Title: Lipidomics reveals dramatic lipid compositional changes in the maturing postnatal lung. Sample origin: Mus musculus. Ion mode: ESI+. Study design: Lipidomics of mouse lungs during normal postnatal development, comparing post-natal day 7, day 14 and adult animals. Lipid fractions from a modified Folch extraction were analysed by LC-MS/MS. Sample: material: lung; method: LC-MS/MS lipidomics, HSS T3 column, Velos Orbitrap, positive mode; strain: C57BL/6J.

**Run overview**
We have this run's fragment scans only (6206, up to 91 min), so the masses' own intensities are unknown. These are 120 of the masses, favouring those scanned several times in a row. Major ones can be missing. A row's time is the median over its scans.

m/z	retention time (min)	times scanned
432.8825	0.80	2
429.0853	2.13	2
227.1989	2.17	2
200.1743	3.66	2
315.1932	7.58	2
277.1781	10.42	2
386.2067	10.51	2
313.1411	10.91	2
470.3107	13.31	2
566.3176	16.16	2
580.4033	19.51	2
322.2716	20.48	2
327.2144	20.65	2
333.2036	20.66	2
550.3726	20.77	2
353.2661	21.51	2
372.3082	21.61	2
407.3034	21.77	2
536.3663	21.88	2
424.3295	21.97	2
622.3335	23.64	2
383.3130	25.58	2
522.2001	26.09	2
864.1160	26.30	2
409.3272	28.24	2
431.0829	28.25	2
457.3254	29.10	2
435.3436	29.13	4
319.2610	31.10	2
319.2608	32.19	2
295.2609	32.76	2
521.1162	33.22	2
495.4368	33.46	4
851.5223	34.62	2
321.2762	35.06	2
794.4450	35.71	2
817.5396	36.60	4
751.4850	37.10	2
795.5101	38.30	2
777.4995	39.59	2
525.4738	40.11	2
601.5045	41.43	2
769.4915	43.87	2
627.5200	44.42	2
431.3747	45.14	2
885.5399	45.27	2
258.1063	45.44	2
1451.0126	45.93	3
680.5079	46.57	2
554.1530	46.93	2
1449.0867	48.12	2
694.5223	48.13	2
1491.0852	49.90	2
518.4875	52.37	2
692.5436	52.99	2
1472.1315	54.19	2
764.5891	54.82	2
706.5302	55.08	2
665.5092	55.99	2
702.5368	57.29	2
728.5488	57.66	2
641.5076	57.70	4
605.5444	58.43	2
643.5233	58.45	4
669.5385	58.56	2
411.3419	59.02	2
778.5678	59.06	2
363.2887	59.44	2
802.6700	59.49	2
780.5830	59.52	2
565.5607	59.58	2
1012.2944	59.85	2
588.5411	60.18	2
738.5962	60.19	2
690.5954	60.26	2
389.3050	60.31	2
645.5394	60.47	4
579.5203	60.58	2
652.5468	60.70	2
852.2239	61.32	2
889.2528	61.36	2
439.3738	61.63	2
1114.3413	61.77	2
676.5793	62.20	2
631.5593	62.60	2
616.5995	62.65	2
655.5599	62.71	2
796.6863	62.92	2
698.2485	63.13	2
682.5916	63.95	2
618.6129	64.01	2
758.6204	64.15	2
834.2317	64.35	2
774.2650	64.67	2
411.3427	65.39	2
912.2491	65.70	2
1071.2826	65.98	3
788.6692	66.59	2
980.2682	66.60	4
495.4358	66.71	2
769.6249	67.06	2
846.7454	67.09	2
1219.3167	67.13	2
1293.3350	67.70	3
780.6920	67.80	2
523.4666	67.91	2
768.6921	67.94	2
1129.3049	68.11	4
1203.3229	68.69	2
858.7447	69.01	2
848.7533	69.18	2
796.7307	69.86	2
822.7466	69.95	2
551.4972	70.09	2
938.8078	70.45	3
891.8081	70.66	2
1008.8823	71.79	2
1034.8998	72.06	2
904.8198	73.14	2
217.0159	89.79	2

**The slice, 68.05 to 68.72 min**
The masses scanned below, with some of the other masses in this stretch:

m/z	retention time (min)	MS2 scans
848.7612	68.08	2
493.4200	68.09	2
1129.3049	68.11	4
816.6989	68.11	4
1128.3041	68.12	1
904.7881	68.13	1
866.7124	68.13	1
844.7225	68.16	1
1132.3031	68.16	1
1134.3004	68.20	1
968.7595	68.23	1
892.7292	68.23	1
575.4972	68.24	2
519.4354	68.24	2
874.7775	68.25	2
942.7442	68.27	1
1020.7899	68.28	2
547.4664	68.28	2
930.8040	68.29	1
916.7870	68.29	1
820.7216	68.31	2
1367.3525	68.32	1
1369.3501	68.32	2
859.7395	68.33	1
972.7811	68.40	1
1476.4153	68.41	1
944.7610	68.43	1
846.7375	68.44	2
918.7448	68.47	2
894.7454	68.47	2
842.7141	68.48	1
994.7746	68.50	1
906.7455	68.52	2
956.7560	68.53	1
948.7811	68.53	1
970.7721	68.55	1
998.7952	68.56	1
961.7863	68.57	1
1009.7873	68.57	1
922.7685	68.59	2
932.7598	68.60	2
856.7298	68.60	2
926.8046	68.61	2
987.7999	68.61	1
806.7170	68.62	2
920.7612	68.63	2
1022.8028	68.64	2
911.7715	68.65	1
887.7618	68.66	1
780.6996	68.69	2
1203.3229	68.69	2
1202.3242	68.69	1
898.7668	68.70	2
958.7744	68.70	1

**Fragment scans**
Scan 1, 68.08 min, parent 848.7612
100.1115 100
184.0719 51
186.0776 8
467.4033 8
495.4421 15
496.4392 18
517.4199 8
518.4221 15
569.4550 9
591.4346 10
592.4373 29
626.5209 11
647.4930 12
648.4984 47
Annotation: Low-mass fragments fit 100.1115 C6H14N+.

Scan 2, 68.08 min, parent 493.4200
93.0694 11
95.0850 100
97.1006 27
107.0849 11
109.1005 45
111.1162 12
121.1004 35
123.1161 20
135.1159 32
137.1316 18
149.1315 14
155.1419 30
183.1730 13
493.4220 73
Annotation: C31H57O4+; most likely C31H58O5 as [M+H-H2O]+. No structure assigned. Class: Glycerolipids.
Annotated peaks:
m/z 493.4220 C31H57O4+ precursor
m/z 183.1730 C12H23O+
m/z 155.1419 C10H19O+
m/z 149.1315 C11H17+
m/z 137.1316 C10H17+
m/z 135.1159 C10H15+
m/z 123.1161 C9H15+
m/z 121.1004 C9H13+
m/z 111.1162 C8H15+
m/z 109.1005 C8H13+
m/z 107.0849 C8H11+
m/z 97.1006 C7H13+
m/z 95.0850 C7H11+
m/z 93.0694 C7H9+

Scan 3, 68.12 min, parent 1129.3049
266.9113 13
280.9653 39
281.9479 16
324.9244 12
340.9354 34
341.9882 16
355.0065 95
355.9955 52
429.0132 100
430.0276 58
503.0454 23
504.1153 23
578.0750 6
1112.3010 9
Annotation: Likely siloxane background ion. A better scan would help confirm this.

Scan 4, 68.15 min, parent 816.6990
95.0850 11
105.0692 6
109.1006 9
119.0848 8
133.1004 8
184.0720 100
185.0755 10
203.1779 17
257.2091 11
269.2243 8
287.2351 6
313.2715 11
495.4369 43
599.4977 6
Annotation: triacylglycerol; TG 48:4; C51H90O6; [M+NH4]+.
Annotated peaks:
m/z 599.4977 C39H67O4+
m/z 495.4369 C31H59O4+
m/z 313.2715 C19H37O3+
m/z 287.2351 C20H31O+
m/z 269.2243 C20H29+
m/z 257.2091 C15H29O3+
m/z 203.1779 C15H23+
m/z 133.1004 C10H13+
m/z 119.0848 C9H11+
m/z 109.1006 C8H13+
m/z 105.0692 C8H9+
m/z 95.0850 C7H11+

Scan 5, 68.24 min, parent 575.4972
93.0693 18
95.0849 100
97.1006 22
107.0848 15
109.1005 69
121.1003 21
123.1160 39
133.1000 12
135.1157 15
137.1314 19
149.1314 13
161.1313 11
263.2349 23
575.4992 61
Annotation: C37H67O4+; most likely C37H68O5 as [M+H-H2O]+. No structure assigned.
Annotated peaks:
m/z 575.4992 C37H67O4+ precursor
m/z 263.2349 C18H31O+
m/z 161.1313 C12H17+
m/z 149.1314 C11H17+
m/z 137.1314 C10H17+
m/z 135.1157 C10H15+
m/z 133.1000 C10H13+
m/z 123.1160 C9H15+
m/z 121.1003 C9H13+
m/z 109.1005 C8H13+
m/z 107.0848 C8H11+
m/z 97.1006 C7H13+
m/z 95.0849 C7H11+
m/z 93.0693 C7H9+

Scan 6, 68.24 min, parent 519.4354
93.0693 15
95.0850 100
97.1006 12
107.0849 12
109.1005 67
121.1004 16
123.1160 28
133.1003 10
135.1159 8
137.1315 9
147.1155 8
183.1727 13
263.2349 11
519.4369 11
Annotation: C33H59O4+; most likely C33H60O5 as [M+H-H2O]+. No structure assigned. Class: Glycerolipids.
Annotated peaks:
m/z 519.4369 C33H59O4+ precursor
m/z 263.2349 C18H31O+
m/z 183.1727 C12H23O+
m/z 147.1155 C11H15+
m/z 137.1315 C10H17+
m/z 135.1159 C10H15+
m/z 133.1003 C10H13+
m/z 123.1160 C9H15+
m/z 121.1004 C9H13+
m/z 109.1005 C8H13+
m/z 107.0849 C8H11+
m/z 97.1006 C7H13+
m/z 95.0850 C7H11+
m/z 93.0693 C7H9+

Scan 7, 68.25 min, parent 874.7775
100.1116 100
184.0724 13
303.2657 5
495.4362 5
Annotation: Ion formula probably C55H104NO6+.
Annotated peaks:
m/z 495.4362 C31H59O4+
m/z 303.2657 C21H35O+
m/z 100.1116 C6H14N+

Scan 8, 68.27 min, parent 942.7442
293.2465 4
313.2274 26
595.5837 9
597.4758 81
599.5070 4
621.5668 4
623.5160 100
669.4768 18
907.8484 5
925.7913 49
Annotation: Ion formula probably C61H100NO6+.

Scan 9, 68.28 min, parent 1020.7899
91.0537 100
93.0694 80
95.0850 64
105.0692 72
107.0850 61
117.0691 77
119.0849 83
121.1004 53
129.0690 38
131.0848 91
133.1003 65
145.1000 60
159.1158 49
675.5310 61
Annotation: C67H106NO6+; most likely C67H102O6 as [M+NH4]+. No structure assigned. Class: Glycerolipids.
Annotated peaks:
m/z 675.5310 C45H71O4+
m/z 159.1158 C12H15+
m/z 145.1000 C11H13+
m/z 133.1003 C10H13+
m/z 131.0848 C10H11+
m/z 129.0690 C10H9+
m/z 121.1004 C9H13+
m/z 119.0849 C9H11+
m/z 117.0691 C9H9+
m/z 107.0850 C8H11+
m/z 105.0692 C8H9+
m/z 95.0850 C7H11+
m/z 93.0694 C7H9+
m/z 91.0537 C7H7+

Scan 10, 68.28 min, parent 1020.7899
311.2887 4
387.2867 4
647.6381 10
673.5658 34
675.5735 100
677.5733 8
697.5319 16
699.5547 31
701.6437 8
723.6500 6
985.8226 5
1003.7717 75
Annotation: Ion formula C67H106NO6+; adduct and structure open. Class: Glycerolipids. A better scan would help confirm this.
Annotated peaks:
m/z 1003.7717 C67H103O6+ (loss of NH3)
m/z 673.5658 C50H73+
m/z 387.2867 C25H39O3+

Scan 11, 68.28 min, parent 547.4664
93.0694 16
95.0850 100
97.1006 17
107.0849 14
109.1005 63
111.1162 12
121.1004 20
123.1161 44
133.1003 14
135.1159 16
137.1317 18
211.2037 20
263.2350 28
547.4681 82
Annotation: C35H63O4+; most likely C35H64O5 as [M+H-H2O]+. No structure assigned. Class: Glycerolipids.
Annotated peaks:
m/z 547.4681 C35H63O4+ precursor
m/z 263.2350 C18H31O+
m/z 211.2037 C14H27O+
m/z 137.1317 C10H17+
m/z 135.1159 C10H15+
m/z 133.1003 C10H13+
m/z 123.1161 C9H15+
m/z 121.1004 C9H13+
m/z 111.1162 C8H15+
m/z 109.1005 C8H13+
m/z 107.0849 C8H11+
m/z 97.1006 C7H13+
m/z 95.0850 C7H11+
m/z 93.0694 C7H9+

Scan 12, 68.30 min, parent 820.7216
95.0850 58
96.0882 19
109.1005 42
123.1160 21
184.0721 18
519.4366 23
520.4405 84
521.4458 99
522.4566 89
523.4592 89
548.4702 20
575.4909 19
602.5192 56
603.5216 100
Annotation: Ion formula probably C51H96NO6+. What was isolated is the M+2 isotope of that ion.

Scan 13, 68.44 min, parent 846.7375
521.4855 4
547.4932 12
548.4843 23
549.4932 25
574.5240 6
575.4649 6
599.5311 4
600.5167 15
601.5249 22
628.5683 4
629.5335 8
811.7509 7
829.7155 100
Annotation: Ion formula probably C53H98NO6+. What was isolated is the M+2 isotope of that ion.

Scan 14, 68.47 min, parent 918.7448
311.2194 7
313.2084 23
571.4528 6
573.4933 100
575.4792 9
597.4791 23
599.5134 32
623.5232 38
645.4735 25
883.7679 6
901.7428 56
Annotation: Ion formula probably C59H100NO6+. Class: Glycerolipids.
Annotated peaks:
m/z 901.7428 C59H99NO5+•
m/z 645.4735 C42H63NO4+•
m/z 599.5134 C43H67O+
m/z 575.4792 C40H63O2+
m/z 311.2194 C18H31O4+

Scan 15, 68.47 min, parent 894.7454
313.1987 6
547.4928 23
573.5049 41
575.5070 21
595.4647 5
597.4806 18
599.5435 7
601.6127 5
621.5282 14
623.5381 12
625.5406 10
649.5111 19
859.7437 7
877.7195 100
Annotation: Ion formula probably C57H100NO6+. Class: Glycerolipids.
Annotated peaks:
m/z 877.7195 C57H97O6+ (loss of NH3)
m/z 625.5406 C41H71NO3+•
m/z 623.5381 C42H71O3+
m/z 621.5282 C38H71NO5+•
m/z 573.5049 C34H69O6+
m/z 313.1987 C17H29O5+

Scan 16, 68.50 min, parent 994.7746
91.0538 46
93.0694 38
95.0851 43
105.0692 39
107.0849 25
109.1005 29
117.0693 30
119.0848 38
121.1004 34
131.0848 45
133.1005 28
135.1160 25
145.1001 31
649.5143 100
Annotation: Lipid: TG 62:13 (C65H100O6, [M+NH4]+).
Annotated peaks:
m/z 649.5143 C43H69O4+
m/z 145.1001 C11H13+
m/z 135.1160 C10H15+
m/z 133.1005 C10H13+
m/z 131.0848 C10H11+
m/z 121.1004 C9H13+
m/z 119.0848 C9H11+
m/z 117.0693 C9H9+
m/z 109.1005 C8H13+
m/z 107.0849 C8H11+
m/z 105.0692 C8H9+
m/z 95.0851 C7H11+
m/z 93.0694 C7H9+
m/z 91.0538 C7H7+

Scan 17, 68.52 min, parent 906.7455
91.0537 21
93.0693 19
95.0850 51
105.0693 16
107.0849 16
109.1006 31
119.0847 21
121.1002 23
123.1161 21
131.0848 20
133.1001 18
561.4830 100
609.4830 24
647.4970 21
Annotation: Level 3: TG 55:8 | C58H96O6 | [M+NH4]+.
Annotated peaks:
m/z 647.4970 C43H67O4+
m/z 609.4830 C40H65O4+
m/z 561.4830 C36H65O4+
m/z 133.1001 C10H13+
m/z 131.0848 C10H11+
m/z 123.1161 C9H15+
m/z 121.1002 C9H13+
m/z 119.0847 C9H11+
m/z 109.1006 C8H13+
m/z 107.0849 C8H11+
m/z 105.0693 C8H9+
m/z 95.0850 C7H11+
m/z 93.0693 C7H9+
m/z 91.0537 C7H7+

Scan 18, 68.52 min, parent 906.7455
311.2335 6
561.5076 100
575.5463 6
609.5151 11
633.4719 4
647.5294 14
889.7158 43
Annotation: Ion formula probably C58H100NO6+.
Annotated peaks:
m/z 561.5076 C33H69O6+
m/z 311.2335 C22H31O+

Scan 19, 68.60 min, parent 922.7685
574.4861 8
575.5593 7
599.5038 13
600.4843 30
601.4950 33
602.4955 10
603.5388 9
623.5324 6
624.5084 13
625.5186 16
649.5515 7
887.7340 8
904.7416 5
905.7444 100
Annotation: Ion formula probably C59H102NO6+. What was isolated is the M+2 isotope of that ion.

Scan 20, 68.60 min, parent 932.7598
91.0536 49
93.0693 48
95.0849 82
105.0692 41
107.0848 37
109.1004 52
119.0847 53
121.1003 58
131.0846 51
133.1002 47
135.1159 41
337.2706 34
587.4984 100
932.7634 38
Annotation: triacylglycerol; TG 57:9; C60H98O6; [M+NH4]+.
Annotated peaks:
m/z 932.7634 C60H102NO6+ precursor
m/z 587.4984 C38H67O4+
m/z 337.2706 C21H37O3+
m/z 135.1159 C10H15+
m/z 133.1002 C10H13+
m/z 131.0846 C10H11+
m/z 121.1003 C9H13+
m/z 119.0847 C9H11+
m/z 109.1004 C8H13+
m/z 107.0848 C8H11+
m/z 105.0692 C8H9+
m/z 95.0849 C7H11+
m/z 93.0693 C7H9+
m/z 91.0536 C7H7+

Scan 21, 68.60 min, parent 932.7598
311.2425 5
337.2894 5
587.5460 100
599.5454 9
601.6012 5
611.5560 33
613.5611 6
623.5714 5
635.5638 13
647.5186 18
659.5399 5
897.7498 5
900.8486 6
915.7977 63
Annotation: Ion formula probably C60H102NO6+.
Annotated peaks:
m/z 647.5186 C40H71O6+
m/z 623.5714 C43H75O2+
m/z 611.5560 C38H75O5+

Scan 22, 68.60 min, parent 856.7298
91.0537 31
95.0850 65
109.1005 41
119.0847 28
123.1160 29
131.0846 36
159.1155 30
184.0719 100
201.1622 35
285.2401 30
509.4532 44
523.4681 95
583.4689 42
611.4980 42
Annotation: Level 3: TG 51:5 | C54H94O6 | [M+NH4]+.
Annotated peaks:
m/z 611.4980 C40H67O4+
m/z 583.4689 C38H63O4+
m/z 523.4681 C33H63O4+
m/z 509.4532 C32H61O4+
m/z 285.2401 C17H33O3+
m/z 201.1622 C15H21+
m/z 159.1155 C12H15+
m/z 131.0846 C10H11+
m/z 123.1160 C9H15+
m/z 119.0847 C9H11+
m/z 109.1005 C8H13+
m/z 95.0850 C7H11+
m/z 91.0537 C7H7+

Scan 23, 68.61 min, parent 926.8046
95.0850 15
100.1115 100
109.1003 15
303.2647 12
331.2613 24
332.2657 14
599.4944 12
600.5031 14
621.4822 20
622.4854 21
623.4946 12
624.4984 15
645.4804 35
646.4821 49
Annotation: Ion formula probably C59H108NO6+.

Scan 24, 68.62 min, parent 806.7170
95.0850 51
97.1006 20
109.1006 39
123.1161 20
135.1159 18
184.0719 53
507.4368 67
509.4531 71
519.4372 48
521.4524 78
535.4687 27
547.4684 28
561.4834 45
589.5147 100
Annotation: Level 3: TG 47:2 | C50H92O6 | [M+NH4]+. Sum composition; the individual chains are not resolved.
Annotated peaks:
m/z 589.5147 C38H69O4+
m/z 561.4834 C36H65O4+
m/z 547.4684 C35H63O4+
m/z 535.4687 C34H63O4+
m/z 521.4524 C33H61O4+
m/z 519.4372 C33H59O4+
m/z 509.4531 C32H61O4+
m/z 507.4368 C32H59O4+
m/z 135.1159 C10H15+
m/z 123.1161 C9H15+
m/z 109.1006 C8H13+
m/z 97.1006 C7H13+
m/z 95.0850 C7H11+

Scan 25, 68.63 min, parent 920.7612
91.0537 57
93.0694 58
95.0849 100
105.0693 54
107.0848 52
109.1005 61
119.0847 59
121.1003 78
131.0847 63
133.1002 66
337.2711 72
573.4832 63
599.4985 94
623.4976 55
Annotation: Level 3: TG 56:8 | C59H98O6 | [M+NH4]+.
Annotated peaks:
m/z 623.4976 C41H67O4+
m/z 599.4985 C39H67O4+
m/z 573.4832 C37H65O4+
m/z 337.2711 C21H37O3+
m/z 133.1002 C10H13+
m/z 131.0847 C10H11+
m/z 121.1003 C9H13+
m/z 119.0847 C9H11+
m/z 109.1005 C8H13+
m/z 107.0848 C8H11+
m/z 105.0693 C8H9+
m/z 95.0849 C7H11+
m/z 93.0694 C7H9+
m/z 91.0537 C7H7+

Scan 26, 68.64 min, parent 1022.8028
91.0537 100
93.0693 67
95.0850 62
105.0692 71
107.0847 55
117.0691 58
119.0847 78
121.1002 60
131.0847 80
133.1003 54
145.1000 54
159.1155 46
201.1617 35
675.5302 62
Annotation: Ion formula probably C67H108NO6+.
Annotated peaks:
m/z 675.5302 C45H71O4+
m/z 201.1617 C15H21+
m/z 159.1155 C12H15+
m/z 145.1000 C11H13+
m/z 133.1003 C10H13+
m/z 131.0847 C10H11+
m/z 121.1002 C9H13+
m/z 119.0847 C9H11+
m/z 117.0691 C9H9+
m/z 107.0847 C8H11+
m/z 105.0692 C8H9+
m/z 95.0850 C7H11+
m/z 93.0693 C7H9+
m/z 91.0537 C7H7+

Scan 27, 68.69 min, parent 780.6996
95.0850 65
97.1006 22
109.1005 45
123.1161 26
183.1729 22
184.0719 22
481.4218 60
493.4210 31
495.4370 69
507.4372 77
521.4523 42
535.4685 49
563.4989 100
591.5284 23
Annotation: Level 3: TG 45:1 | C48H90O6 | [M+NH4]+. Only the total of carbons and double bonds is known.
Annotated peaks:
m/z 591.5284 C38H71O4+ (loss of C10H23NO2)
m/z 563.4989 C36H67O4+
m/z 535.4685 C34H63O4+
m/z 521.4523 C33H61O4+
m/z 507.4372 C32H59O4+
m/z 495.4370 C31H59O4+
m/z 493.4210 C31H57O4+
m/z 481.4218 C30H57O4+
m/z 183.1729 C12H23O+
m/z 123.1161 C9H15+
m/z 109.1005 C8H13+
m/z 97.1006 C7H13+
m/z 95.0850 C7H11+

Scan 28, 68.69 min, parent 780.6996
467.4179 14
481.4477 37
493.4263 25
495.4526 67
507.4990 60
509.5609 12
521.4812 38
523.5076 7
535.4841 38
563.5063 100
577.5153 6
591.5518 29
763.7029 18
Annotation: Ion formula probably C48H94NO6+.

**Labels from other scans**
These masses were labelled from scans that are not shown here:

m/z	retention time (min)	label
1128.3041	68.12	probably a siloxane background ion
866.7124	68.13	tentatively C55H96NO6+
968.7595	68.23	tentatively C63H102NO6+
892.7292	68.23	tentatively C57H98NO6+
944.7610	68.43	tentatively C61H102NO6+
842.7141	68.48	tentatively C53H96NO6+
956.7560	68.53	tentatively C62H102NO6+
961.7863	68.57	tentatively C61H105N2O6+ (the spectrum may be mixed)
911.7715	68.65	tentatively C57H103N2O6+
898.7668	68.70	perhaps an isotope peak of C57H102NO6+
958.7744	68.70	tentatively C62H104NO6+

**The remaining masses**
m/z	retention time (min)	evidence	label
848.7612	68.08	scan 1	unknown
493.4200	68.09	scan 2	probably C31H58O5 [M+H-H2O]+
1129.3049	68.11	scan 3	probably a siloxane background ion
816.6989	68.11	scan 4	TG 48:4, C51H90O6 [M+NH4]+
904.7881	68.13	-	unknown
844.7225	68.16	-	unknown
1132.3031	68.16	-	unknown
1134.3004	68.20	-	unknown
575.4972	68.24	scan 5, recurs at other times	probably C37H68O5 [M+H-H2O]+ (perhaps background, or a peak's tail)
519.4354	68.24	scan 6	probably C33H60O5 [M+H-H2O]+
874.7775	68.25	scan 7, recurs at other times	tentatively C55H104NO6+ (perhaps background, or a peak's tail)
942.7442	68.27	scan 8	tentatively C61H100NO6+
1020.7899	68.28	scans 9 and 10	probably C67H102O6 [M+NH4]+
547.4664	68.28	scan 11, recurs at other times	probably C35H64O5 [M+H-H2O]+ (perhaps background, or a peak's tail)
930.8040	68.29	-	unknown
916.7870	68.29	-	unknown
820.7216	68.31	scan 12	perhaps an isotope peak of C51H96NO6+
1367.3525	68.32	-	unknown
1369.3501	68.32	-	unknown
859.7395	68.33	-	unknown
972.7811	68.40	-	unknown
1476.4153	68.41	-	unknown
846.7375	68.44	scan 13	perhaps an isotope peak of C53H98NO6+
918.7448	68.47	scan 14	tentatively C59H100NO6+
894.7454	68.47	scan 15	tentatively C57H100NO6+
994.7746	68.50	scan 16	TG 62:13, C65H100O6 [M+NH4]+
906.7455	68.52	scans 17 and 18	TG 55:8, C58H96O6 [M+NH4]+
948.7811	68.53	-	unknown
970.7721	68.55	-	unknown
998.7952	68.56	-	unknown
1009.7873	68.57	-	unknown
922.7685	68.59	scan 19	perhaps an isotope peak of C59H102NO6+
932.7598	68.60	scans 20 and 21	TG 57:9, C60H98O6 [M+NH4]+
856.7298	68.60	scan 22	TG 51:5, C54H94O6 [M+NH4]+
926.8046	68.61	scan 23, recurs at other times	tentatively C59H108NO6+ (perhaps background, or a peak's tail)
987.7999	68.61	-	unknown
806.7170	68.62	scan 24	TG 47:2, C50H92O6 [M+NH4]+
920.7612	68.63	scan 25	TG 56:8, C59H98O6 [M+NH4]+
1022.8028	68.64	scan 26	tentatively C67H108NO6+
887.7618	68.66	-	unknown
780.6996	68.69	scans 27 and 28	TG 45:1, C48H90O6 [M+NH4]+
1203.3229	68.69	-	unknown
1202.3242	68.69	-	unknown